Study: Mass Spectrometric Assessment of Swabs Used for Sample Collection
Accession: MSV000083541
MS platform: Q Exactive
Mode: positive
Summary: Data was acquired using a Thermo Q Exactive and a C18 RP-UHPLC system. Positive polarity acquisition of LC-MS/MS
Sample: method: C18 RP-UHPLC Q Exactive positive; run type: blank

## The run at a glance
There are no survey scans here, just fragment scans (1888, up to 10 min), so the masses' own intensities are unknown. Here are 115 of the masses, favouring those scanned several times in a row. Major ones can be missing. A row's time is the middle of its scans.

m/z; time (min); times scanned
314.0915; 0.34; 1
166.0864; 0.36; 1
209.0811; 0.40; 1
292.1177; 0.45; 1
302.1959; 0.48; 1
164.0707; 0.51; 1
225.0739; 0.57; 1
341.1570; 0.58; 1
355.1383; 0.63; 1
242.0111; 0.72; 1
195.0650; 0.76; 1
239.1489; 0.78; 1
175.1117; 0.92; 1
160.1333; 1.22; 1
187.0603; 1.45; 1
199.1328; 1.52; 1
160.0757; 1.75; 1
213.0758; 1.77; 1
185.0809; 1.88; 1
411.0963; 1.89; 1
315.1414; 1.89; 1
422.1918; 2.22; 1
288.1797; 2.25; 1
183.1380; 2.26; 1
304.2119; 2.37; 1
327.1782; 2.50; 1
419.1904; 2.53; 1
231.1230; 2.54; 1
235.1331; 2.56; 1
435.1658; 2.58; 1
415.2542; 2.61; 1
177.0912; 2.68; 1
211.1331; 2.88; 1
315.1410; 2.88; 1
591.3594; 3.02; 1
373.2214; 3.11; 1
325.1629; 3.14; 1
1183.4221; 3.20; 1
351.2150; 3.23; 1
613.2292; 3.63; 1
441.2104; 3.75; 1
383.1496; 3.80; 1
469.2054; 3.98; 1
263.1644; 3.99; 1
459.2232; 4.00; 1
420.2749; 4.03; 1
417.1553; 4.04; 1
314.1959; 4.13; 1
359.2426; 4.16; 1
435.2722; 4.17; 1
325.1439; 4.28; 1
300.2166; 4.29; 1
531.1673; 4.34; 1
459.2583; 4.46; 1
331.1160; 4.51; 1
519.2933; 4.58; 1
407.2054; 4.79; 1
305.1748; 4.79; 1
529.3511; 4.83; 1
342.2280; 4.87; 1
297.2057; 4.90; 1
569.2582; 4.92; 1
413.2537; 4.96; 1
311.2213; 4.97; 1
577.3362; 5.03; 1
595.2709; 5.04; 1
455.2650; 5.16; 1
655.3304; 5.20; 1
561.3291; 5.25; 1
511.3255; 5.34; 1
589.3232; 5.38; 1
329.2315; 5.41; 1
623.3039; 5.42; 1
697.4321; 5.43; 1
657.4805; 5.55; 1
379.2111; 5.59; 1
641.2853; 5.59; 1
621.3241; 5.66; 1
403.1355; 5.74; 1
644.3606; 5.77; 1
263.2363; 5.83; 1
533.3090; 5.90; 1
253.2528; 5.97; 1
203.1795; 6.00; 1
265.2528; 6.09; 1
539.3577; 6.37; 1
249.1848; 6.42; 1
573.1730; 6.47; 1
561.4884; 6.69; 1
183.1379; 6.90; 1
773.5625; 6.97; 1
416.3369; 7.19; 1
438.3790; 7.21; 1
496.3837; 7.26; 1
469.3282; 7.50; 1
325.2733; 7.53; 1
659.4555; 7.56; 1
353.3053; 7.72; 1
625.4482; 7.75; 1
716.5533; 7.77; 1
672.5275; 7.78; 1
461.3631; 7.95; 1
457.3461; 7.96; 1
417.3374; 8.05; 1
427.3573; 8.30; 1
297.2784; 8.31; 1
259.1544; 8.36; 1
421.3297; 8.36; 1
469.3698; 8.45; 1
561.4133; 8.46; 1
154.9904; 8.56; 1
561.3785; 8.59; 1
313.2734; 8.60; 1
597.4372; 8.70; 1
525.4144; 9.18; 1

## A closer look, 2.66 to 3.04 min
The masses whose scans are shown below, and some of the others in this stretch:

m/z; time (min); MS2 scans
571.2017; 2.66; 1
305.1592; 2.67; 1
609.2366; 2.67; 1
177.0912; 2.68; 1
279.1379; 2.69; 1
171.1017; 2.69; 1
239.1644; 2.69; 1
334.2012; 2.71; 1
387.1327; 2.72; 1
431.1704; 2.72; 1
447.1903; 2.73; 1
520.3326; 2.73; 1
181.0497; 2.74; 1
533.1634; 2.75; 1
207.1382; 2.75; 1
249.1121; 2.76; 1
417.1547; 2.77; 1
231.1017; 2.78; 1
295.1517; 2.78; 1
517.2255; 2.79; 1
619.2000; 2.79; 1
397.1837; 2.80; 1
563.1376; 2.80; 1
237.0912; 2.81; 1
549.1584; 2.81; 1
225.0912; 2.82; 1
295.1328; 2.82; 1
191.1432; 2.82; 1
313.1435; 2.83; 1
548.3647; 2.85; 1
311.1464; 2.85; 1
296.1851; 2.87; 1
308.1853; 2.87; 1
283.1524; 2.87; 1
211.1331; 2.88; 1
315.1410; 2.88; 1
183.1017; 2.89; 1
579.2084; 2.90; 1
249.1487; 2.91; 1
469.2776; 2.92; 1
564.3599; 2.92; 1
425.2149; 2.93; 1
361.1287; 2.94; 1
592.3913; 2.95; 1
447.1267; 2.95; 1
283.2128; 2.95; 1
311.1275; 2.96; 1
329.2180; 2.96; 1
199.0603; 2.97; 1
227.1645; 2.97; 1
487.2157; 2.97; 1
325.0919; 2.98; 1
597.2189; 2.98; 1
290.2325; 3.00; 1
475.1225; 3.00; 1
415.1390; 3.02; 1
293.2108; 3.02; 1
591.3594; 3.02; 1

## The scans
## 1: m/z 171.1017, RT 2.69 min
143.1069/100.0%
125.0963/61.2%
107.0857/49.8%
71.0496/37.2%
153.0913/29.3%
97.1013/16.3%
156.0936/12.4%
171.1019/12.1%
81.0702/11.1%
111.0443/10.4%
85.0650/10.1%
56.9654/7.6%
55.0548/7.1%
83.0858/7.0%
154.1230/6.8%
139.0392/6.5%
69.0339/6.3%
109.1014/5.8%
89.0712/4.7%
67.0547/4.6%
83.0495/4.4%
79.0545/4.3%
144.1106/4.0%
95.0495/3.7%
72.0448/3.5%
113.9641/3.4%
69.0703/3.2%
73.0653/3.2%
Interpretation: The ion is C9H15O3+. (p = 1.00)

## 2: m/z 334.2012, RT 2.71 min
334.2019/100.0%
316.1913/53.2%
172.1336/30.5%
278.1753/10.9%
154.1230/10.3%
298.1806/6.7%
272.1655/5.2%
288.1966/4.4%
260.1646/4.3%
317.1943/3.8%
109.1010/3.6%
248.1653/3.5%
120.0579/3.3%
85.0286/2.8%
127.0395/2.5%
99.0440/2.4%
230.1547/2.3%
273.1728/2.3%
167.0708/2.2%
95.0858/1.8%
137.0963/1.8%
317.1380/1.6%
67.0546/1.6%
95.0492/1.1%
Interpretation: [M+H]+ of C19H27NO4; best candidate, uncertain: Drotebanol, COc1ccc2c(c1OC)C13CCN(C)C(C2)C1(O)CCC(O)C3. (p = 0.59).
Chance of each structure for C19H27NO4 [M+H]+:
Drotebanol, COc1ccc2c(c1OC)C13CCN(C)C(C2)C1(O)CCC(O)C3 59%
Methiosetin, CC(O)C1C(=O)C(=C(O)C2C(C)C=CC3CCCCC32)C(=O)N1C 8%
none of these 33%

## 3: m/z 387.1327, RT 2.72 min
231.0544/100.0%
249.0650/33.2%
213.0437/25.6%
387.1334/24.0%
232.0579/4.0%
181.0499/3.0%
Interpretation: Tentative formulas, best first: C15H23N4O6S+, score 0.13.

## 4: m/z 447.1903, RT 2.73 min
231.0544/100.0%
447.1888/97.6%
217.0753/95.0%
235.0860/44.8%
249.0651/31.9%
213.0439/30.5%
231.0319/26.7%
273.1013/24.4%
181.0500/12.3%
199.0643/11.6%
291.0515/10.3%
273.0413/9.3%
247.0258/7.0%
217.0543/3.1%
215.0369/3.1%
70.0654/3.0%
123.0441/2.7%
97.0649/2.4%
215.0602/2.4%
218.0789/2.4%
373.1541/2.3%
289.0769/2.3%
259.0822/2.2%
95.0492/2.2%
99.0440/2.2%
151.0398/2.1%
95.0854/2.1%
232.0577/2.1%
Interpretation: Tentative formulas, best first: C18H31N4O7S+, score 0.09.

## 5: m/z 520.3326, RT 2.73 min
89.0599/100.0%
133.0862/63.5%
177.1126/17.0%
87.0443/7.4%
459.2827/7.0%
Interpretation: Level 2: undecaethylene glycol | C22H46O12 | [M+NH4]+ | C(COCCOCCOCCOCCOCCOCCO)OCCOCCOCCOCCO

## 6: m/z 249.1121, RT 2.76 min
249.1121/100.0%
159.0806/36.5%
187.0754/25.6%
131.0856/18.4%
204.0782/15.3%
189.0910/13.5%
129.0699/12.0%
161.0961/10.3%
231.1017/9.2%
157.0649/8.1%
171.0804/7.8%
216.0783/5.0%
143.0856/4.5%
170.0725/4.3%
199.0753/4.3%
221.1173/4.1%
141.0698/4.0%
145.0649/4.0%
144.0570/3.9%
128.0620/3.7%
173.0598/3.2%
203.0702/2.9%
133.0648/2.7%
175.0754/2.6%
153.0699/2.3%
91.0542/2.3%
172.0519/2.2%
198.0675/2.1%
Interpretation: The ion is C14H17O4+. (p = 1.00)

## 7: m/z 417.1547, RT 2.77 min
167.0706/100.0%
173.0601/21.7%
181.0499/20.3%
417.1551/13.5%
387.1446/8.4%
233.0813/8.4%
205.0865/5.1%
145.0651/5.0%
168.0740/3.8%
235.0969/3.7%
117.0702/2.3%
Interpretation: The ion is C22H25O8+. (p = 0.99)

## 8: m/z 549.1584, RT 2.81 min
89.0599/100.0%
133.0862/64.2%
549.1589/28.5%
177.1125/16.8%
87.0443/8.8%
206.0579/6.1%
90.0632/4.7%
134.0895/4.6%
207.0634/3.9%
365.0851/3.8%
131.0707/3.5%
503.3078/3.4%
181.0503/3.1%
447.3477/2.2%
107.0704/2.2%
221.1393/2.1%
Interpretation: Likely formula C24H30O13 ([M+Na]+, ion C24H30NaO13+). (p = 0.95). Class: Tannins.
Chance of each structure for C24H30O13 [M+Na]+:
COc1cc(C(=O)OCC2OC(Oc3c(OC)cc(CO)cc3OC)C(O)C(O)C2O)cc(OC)c1O (in silico) 17%
COc1cc(C(=O)OCC2OC(Oc3cc(OC)c(OC)c(OC)c3)C(O)C(O)C2O)cc(OC)c1O 5%
none of these 78%

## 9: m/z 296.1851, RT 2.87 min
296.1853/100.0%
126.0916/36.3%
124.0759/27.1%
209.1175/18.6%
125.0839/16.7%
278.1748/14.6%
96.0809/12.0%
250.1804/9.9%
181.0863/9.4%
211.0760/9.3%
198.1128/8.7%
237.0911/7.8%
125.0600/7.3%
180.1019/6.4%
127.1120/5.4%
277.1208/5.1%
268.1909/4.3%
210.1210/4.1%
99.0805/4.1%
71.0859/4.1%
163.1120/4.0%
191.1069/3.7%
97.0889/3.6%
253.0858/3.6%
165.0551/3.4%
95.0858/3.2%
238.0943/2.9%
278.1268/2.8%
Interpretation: Tentative composition C16H26NO4+. (p = 0.79)

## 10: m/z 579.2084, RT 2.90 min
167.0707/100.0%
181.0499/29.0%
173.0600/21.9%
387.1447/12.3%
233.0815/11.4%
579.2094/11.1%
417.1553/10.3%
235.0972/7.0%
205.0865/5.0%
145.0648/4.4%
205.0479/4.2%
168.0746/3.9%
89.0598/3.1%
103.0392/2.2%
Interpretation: The ion is C28H35O13+. (p = 1.00). Class: Lignan glycosides.
Chance of each structure for C28H36O14 [M+H-H2O]+:
COc1cc(C2OCC3(OC4OC(CO)C(O)C(O)C4O)C(c4cc(OC)c(O)c(OC)c4)OCC23)cc(OC)c1O 15%
none of these 85%

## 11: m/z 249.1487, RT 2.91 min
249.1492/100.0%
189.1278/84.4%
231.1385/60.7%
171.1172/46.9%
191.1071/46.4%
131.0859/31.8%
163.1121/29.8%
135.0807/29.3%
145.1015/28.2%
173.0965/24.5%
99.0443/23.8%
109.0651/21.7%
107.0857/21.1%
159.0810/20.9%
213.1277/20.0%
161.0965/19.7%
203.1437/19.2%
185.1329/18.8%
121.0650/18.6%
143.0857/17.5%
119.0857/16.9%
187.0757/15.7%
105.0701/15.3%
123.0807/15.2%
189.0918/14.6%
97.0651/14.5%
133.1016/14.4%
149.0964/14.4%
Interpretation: The ion is C15H21O3+. (p = 1.00)

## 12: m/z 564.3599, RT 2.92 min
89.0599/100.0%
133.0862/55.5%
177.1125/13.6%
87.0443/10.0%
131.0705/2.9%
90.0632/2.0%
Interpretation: [M+NH4]+ of dodecaethylene glycol (C24H50O13); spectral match. OCCOCCOCCOCCOCCOCCOCCOCCOCCOCCOCCOCCO

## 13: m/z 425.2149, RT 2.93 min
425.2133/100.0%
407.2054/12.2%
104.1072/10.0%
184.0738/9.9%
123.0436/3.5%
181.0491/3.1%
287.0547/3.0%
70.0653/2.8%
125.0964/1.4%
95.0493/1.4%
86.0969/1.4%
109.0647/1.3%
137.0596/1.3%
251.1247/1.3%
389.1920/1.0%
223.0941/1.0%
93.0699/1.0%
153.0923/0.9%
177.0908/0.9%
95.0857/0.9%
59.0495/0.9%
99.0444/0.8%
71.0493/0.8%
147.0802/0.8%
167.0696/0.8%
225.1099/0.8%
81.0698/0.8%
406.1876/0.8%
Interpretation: Precursor loses H2O to 407.2054. By mass alone: 104.1072 C5H14NO+, 95.0493 C6H7O+, 93.0699 C7H9+, 86.0969 C5H12N+, 70.0653 C4H8N+. Often a marker: 104.1072 (choline), 70.0653 (proline immonium); isomers are possible.

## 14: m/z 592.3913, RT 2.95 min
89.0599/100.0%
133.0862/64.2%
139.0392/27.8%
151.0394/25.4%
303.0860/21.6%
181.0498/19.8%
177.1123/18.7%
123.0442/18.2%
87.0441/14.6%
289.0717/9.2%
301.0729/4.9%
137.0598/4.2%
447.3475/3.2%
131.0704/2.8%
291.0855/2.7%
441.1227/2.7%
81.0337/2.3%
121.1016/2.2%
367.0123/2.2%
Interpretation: Likely formula C26H54O13 ([M+NH4]+, ion C26H58NO13+). (p = 0.83) Class: Organooxygen compounds.

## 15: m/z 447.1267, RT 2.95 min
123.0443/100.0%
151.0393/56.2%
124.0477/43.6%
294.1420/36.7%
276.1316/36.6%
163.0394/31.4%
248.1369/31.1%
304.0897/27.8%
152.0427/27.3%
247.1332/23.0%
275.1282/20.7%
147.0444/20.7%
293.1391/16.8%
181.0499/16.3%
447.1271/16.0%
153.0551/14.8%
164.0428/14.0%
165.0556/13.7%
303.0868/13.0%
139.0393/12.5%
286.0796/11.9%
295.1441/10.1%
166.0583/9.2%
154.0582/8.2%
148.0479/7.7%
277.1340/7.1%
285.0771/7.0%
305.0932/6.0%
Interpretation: Tentative composition C20H24NaO10+. A better scan would help confirm this. (p = 0.80)

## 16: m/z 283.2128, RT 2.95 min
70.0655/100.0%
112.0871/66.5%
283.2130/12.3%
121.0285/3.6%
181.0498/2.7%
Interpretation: Tentative formulas, best first: C14H27N4O2+, score 0.61. The first would be C14H26N4O2 as [M+H]+. By mass alone: 112.0871 C5H10N3+, 70.0655 C4H8N+. Often a marker: 70.0655 (proline immonium); isomers are possible.

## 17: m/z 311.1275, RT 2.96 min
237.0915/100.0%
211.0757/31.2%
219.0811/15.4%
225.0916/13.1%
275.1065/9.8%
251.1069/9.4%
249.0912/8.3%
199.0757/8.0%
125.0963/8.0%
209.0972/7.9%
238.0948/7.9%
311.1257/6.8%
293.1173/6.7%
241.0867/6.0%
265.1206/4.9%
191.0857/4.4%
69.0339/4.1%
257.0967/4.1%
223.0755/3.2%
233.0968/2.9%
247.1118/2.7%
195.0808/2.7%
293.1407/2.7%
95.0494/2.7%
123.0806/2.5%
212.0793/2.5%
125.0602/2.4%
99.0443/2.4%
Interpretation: Likely formula C19H18O4 ([M+H]+, ion C19H19O4+). (p = 0.85).
Chance of each structure for C19H18O4 [M+H]+:
O=C1CCc2ccc(O)c(c2)-c2cc(ccc2O)CCC2OC12 18%
O=C1C=CCCc2ccc(O)c(c2)-c2cc(ccc2O)CC1O 7%
O=C1Cc2ccc(O)c(c2)-c2cc(ccc2O)CCCC2OC12 5%
O=C1C=CC(O)Cc2ccc(O)c(c2)-c2cc(ccc2O)CC1 3%
none of these 67%

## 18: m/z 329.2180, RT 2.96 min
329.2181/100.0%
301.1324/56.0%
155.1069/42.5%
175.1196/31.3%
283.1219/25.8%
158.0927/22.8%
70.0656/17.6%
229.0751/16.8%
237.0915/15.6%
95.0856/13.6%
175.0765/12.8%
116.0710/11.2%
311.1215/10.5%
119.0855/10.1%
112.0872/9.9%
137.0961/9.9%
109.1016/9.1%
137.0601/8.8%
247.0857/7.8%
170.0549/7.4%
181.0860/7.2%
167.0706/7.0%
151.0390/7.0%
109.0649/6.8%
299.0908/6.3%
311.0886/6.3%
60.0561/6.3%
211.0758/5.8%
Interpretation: Likely formula C15H28N4O4 ([M+H]+, ion C15H29N4O4+). (p = 0.93) Class: Carboxylic acids and derivatives.

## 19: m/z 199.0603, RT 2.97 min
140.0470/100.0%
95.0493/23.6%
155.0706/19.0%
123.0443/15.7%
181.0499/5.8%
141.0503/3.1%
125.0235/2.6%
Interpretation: Neutral formula C9H10O5 ([M+H]+); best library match Syringic acid, SMILES c1(OC)cc(C(=O)O)cc(OC)c1O.

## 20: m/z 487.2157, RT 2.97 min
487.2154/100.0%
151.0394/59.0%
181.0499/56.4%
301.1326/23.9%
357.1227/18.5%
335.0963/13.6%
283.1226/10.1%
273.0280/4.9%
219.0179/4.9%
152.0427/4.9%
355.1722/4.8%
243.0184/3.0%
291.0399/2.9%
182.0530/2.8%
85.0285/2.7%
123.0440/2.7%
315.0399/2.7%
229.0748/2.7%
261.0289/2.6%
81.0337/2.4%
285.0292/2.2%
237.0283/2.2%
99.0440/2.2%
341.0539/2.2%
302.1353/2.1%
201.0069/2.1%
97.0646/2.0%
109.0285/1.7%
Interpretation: Tentative composition C21H36NaO11+. (p = 0.51)

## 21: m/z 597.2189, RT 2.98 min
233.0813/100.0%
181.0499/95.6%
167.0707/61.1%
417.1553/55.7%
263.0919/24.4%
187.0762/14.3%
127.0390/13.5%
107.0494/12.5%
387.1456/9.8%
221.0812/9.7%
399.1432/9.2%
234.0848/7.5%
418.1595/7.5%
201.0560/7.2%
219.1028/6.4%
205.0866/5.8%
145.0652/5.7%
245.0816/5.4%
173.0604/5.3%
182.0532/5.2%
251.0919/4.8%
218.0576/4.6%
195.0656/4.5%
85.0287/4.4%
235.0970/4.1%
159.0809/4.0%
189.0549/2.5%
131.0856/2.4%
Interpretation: [M+H]+ of C28H36O14; a weak lead is COc1cc(C(=O)C2COC(c3cc(OC)c(OC4OC(CO)C(O)C(O)C4O)c(OC)c3)C2CO)cc(OC)c1O or something close to it. (p = 0.51) Class: Lignan glycosides.

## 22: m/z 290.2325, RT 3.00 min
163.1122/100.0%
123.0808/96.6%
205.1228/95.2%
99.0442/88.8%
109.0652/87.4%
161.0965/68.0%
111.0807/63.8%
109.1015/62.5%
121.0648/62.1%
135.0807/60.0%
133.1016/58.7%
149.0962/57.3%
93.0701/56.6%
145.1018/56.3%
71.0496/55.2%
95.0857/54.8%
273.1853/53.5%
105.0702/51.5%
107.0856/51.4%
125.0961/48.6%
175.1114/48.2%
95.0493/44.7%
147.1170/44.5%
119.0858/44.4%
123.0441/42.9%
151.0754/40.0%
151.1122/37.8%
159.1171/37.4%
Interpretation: Likely formula C15H28O4 ([M+NH4]+, ion C15H32NO4+). A better scan would help confirm this. (p = 0.72)

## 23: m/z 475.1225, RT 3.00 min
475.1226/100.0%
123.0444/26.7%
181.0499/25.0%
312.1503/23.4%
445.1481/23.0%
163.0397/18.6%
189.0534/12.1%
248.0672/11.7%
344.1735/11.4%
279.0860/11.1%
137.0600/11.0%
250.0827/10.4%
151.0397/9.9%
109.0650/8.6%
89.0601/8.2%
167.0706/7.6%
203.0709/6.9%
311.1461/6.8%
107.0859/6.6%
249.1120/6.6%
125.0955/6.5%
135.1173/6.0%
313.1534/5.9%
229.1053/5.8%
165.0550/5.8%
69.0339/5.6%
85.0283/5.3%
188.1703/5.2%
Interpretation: By mass alone: 135.1173 C10H15+, 123.0444 C7H7O2+, 109.0650 C7H9O+, 107.0859 C8H11+, 89.0601 C4H9O2+. Often a marker: 89.0601 (polyethylene glycol unit); isomers are possible.

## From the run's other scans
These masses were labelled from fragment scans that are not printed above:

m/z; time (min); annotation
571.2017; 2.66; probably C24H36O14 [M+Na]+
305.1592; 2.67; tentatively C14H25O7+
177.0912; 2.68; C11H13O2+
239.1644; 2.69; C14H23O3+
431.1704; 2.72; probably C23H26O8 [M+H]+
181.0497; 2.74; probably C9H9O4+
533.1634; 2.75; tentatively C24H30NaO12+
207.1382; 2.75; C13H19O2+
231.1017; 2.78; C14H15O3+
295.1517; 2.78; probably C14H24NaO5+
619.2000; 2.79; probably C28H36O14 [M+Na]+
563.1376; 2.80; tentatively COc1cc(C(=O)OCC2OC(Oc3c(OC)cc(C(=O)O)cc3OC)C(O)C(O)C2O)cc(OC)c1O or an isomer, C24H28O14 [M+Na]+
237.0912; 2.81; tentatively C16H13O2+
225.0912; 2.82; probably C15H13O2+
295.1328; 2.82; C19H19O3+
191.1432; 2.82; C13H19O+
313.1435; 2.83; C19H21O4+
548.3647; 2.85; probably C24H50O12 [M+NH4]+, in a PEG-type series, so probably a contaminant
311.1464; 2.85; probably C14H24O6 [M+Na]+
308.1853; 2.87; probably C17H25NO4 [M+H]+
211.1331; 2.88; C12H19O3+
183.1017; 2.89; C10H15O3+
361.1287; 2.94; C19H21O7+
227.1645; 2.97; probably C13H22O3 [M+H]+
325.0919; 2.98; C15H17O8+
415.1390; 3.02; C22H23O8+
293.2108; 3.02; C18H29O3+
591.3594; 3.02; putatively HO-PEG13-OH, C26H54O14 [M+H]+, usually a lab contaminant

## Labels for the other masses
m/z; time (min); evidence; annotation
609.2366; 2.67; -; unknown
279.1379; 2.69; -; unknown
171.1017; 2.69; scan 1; C9H15O3+
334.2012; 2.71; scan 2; tentatively Drotebanol, C19H27NO4 [M+H]+
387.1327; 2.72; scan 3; unknown
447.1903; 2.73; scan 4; unknown
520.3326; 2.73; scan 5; putatively undecaethylene glycol, C22H46O12 [M+NH4]+, usually a lab contaminant
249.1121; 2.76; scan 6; C14H17O4+
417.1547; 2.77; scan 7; C22H25O8+
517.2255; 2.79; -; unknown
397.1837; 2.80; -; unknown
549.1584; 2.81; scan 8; probably C24H30O13 [M+Na]+
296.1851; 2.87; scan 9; tentatively C16H26NO4+
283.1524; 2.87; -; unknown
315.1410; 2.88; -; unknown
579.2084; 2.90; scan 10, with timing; probably [M+H-H2O]+ of the molecule that gives 597.2189 (C28H36O14)
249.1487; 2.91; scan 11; C15H21O3+
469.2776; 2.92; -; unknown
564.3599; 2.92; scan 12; putatively dodecaethylene glycol, C24H50O13 [M+NH4]+, usually a lab contaminant
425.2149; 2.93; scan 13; unknown
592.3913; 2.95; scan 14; probably C26H54O13 [M+NH4]+, in a PEG-type series, so probably a contaminant
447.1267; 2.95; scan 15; tentatively C20H24NaO10+
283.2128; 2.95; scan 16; unknown
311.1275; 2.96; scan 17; probably C19H18O4 [M+H]+
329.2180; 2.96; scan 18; probably C15H28N4O4 [M+H]+
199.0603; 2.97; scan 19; putatively Syringic acid, C9H10O5 [M+H]+
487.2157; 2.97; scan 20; tentatively C21H36NaO11+
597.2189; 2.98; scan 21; tentatively COc1cc(C(=O)C2COC(c3cc(OC)c(OC4OC(CO)C(O)C(O)C4O)c(OC)c3)C2CO)cc(OC)c1O or an isomer, C28H36O14 [M+H]+
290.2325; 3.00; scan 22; probably C15H28O4 [M+NH4]+
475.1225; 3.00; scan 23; unknown

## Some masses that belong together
- At 2.98 min, 2 masses probably come from one molecule, tentatively COc1cc(C(=O)C2COC(c3cc(OC)c(OC4OC(CO)C(O)C(O)C4O)c(OC)c3)C2CO)cc(OC)c1O or an isomer (C28H36O14): 597.2189 [M+H]+ and 579.2084 [M+H-H2O]+.